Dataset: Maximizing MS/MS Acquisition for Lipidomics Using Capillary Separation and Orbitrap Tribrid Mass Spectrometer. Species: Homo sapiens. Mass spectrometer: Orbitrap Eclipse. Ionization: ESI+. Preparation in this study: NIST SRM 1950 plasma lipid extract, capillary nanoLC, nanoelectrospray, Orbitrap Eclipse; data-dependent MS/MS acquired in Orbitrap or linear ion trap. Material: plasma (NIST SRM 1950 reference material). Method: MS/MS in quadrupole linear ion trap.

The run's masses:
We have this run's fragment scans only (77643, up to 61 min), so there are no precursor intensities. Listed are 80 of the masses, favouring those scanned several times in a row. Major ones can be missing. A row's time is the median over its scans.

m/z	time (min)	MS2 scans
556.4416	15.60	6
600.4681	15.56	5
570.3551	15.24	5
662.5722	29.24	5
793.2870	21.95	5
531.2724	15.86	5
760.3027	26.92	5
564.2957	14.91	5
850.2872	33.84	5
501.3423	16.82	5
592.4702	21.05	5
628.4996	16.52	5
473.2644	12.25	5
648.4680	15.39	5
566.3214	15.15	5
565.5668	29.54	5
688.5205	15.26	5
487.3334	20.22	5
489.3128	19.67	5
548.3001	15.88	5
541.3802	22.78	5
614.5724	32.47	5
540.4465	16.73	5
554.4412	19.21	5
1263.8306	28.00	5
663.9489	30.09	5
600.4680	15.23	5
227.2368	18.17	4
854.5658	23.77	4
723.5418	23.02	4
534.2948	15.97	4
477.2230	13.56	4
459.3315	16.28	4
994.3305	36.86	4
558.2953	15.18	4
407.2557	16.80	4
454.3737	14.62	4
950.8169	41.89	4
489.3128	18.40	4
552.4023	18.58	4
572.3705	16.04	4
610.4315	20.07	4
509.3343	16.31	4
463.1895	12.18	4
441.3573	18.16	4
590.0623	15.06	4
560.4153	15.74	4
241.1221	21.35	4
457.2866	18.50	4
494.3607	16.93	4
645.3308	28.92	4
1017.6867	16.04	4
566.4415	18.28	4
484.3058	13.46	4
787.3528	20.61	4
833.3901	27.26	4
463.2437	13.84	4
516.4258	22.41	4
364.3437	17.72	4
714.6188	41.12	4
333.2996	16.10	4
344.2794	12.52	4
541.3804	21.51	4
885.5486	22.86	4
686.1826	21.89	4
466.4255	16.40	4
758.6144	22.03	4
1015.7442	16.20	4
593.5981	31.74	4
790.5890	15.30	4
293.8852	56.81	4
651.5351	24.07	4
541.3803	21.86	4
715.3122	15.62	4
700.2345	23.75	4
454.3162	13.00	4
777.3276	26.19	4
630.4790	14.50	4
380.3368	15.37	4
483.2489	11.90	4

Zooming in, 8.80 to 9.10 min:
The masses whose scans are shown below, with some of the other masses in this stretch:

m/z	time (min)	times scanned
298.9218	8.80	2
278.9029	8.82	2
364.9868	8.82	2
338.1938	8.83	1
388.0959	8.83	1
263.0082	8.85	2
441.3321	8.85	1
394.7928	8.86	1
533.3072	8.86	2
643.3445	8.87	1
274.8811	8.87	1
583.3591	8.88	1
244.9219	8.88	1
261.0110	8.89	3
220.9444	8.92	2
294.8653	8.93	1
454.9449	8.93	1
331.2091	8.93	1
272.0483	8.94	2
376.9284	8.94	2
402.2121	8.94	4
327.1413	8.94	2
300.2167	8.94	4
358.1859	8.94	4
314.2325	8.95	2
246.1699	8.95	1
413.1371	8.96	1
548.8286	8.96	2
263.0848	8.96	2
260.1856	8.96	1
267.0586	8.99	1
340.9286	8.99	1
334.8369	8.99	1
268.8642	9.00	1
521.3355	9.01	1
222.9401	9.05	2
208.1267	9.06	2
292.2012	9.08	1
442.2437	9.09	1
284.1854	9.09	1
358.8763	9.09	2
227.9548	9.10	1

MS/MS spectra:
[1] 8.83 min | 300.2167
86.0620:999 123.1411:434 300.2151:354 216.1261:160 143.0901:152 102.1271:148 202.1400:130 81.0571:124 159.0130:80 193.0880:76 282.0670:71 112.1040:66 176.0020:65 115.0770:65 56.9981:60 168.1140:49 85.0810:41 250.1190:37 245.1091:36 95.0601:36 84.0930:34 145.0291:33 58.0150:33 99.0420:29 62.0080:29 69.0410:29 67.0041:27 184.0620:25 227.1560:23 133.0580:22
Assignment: The ion is C16H30NO4+. This scan alone may not settle the call. Much of the strong signal is not assigned to this ion.

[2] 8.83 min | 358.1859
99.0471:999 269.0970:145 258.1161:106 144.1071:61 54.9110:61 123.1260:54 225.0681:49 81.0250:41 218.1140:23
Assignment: The ion is C17H28NO7+. This scan alone may not settle the call. Much of the strong signal is not assigned to this ion.

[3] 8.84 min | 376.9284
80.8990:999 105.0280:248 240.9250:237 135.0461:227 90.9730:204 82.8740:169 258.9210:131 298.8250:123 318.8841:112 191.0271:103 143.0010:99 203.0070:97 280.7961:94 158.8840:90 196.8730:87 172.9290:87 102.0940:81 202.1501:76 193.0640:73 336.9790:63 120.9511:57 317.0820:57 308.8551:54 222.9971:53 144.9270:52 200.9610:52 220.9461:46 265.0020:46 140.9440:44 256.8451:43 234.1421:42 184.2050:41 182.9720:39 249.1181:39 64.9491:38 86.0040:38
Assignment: Reads as inorganic or metal-containing ion.

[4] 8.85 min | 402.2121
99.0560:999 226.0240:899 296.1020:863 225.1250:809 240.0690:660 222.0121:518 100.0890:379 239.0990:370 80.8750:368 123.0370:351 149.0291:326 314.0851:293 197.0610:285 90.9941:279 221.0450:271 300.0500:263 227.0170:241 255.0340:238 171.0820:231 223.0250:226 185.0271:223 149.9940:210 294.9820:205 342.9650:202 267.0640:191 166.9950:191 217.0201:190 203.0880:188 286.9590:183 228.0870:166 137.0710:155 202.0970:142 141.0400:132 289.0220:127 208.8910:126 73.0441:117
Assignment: Reads as siloxane background ion. This scan alone may not settle the call.

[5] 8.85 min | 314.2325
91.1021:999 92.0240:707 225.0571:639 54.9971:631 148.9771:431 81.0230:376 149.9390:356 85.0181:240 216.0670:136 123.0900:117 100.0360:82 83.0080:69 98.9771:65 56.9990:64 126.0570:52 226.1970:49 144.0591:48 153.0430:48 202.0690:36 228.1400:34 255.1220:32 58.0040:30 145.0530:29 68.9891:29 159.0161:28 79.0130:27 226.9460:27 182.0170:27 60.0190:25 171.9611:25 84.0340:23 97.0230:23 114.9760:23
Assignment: Best ion formula, uncertain: C17H32NO4+. This scan alone may not settle the call. Much of the strong signal is not assigned to this ion.

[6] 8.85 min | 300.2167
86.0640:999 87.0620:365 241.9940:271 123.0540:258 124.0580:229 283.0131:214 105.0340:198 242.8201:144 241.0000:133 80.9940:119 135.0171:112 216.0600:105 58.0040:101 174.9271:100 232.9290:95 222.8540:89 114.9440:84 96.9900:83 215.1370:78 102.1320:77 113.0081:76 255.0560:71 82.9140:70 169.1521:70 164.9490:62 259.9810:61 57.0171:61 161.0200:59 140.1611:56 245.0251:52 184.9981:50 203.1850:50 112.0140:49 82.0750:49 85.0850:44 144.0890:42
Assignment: Best ion formula, uncertain: C16H30NO4+. Much of the strong signal is not assigned to this ion.

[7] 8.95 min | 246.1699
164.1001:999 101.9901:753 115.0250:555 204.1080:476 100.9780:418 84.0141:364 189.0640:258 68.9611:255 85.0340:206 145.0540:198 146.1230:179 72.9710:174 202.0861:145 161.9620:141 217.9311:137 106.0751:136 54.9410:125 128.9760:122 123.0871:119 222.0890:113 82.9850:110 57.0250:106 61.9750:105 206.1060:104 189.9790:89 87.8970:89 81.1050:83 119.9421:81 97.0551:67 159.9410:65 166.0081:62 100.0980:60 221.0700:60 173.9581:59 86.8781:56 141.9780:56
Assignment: Best ion formula, uncertain: C12H24NO4+. Much of the strong signal is not assigned to this ion.

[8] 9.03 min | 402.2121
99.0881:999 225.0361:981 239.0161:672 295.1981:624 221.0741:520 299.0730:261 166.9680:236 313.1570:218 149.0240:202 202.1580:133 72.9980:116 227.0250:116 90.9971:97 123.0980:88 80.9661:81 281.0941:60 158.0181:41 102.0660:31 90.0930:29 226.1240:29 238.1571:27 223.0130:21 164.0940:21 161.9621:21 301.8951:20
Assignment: Reads as siloxane background ion. This scan alone may not settle the call.

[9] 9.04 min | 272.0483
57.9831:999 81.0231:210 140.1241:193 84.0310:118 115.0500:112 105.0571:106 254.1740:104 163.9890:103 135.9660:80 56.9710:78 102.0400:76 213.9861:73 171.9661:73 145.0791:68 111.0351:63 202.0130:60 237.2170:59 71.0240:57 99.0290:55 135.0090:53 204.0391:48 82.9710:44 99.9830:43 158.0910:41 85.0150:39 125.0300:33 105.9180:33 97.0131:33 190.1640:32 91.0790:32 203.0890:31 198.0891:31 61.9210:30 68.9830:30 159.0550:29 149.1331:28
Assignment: No annotation.

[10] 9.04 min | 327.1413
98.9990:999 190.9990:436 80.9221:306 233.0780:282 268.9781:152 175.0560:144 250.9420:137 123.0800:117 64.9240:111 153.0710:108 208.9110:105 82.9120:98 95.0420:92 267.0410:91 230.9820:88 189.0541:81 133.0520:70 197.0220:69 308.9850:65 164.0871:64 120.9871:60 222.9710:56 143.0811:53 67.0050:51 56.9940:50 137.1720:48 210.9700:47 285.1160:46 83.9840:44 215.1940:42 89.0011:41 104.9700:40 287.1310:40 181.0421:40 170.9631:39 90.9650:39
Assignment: Not annotated.

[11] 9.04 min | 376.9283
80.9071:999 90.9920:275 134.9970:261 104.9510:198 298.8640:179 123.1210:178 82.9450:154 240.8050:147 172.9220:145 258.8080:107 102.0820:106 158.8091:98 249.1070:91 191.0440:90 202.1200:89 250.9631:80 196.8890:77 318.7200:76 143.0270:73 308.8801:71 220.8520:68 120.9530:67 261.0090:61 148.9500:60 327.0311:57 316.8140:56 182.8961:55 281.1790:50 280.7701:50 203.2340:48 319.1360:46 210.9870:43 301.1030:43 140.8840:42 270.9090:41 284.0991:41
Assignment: Reads as inorganic or metal-containing ion.

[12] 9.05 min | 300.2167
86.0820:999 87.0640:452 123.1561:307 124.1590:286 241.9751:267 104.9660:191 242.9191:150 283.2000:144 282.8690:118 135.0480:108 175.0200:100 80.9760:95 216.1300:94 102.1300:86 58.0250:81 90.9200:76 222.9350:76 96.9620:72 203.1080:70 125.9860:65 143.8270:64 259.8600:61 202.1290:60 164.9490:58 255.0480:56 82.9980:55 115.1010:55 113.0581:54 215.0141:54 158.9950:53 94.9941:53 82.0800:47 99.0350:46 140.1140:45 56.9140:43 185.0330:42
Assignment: Best ion formula, uncertain: C16H30NO4+. Much of the strong signal is not assigned to this ion.

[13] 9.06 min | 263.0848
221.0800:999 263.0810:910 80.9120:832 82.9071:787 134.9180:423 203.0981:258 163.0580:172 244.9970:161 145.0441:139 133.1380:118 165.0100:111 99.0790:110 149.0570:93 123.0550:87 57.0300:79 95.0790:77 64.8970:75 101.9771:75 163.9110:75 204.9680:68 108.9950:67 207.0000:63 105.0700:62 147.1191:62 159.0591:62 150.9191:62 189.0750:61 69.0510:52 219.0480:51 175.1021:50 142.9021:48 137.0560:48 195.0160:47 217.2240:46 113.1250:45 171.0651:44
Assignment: No annotation.

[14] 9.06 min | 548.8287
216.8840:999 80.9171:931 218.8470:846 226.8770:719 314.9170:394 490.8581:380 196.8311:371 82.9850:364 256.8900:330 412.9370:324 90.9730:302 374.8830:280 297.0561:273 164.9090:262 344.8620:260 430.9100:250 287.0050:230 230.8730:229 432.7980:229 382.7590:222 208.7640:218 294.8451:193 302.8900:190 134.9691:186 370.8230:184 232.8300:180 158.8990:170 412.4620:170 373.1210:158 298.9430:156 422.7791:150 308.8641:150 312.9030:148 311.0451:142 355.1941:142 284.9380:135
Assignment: Reads as inorganic or metal-containing ion.

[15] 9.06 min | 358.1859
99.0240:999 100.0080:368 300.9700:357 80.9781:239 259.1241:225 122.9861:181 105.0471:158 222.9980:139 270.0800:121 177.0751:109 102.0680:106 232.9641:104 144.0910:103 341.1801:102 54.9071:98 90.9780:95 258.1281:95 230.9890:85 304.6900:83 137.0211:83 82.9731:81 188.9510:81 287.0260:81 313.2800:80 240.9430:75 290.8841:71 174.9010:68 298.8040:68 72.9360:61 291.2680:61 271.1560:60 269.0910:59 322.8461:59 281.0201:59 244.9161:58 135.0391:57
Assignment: The ion is C17H28NO7+. This scan alone may not settle the call. Much of the strong signal is not assigned to this ion.

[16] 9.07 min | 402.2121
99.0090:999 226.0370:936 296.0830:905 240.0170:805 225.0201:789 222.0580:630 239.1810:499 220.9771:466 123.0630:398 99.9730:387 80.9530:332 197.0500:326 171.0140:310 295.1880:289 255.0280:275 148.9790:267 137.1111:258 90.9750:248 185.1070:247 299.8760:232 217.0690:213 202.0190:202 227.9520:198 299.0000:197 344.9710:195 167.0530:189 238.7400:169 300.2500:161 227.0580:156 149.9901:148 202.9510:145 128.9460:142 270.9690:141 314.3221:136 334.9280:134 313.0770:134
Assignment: Reads as siloxane background ion. This scan alone may not settle the call.

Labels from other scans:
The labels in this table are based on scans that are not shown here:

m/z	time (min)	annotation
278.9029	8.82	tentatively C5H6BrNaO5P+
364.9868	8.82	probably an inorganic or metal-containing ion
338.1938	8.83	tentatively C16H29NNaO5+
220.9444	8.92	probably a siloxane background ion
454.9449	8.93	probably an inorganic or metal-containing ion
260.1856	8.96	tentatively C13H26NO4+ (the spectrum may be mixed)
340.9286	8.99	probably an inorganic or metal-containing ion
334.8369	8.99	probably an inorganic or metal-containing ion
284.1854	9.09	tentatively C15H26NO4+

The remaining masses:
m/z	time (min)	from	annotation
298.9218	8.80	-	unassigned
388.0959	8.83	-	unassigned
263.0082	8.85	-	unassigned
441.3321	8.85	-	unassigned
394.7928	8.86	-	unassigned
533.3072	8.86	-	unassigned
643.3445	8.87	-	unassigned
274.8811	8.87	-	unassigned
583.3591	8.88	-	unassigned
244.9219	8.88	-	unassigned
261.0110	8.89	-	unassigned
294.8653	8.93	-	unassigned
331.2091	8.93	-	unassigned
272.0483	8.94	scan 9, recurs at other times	unassigned (perhaps background, or a peak's tail)
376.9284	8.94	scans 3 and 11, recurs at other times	probably an inorganic or metal-containing ion (perhaps background, or a peak's tail)
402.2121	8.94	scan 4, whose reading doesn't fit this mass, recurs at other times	unassigned (perhaps background, or a peak's tail)
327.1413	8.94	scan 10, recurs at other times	unassigned (perhaps background, or a peak's tail)
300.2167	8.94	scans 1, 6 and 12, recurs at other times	probably C16H30NO4+ (the spectrum may be mixed) (perhaps background, or a peak's tail)
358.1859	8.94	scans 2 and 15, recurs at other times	probably C17H28NO7+ (the spectrum may be mixed) (perhaps background, or a peak's tail)
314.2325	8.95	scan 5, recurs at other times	tentatively C17H32NO4+ (the spectrum may be mixed) (perhaps background, or a peak's tail)
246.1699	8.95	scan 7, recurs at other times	tentatively C12H24NO4+ (the spectrum may be mixed) (perhaps background, or a peak's tail)
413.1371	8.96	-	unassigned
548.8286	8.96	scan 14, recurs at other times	probably an inorganic or metal-containing ion (perhaps background, or a peak's tail)
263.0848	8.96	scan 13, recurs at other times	unassigned (perhaps background, or a peak's tail)
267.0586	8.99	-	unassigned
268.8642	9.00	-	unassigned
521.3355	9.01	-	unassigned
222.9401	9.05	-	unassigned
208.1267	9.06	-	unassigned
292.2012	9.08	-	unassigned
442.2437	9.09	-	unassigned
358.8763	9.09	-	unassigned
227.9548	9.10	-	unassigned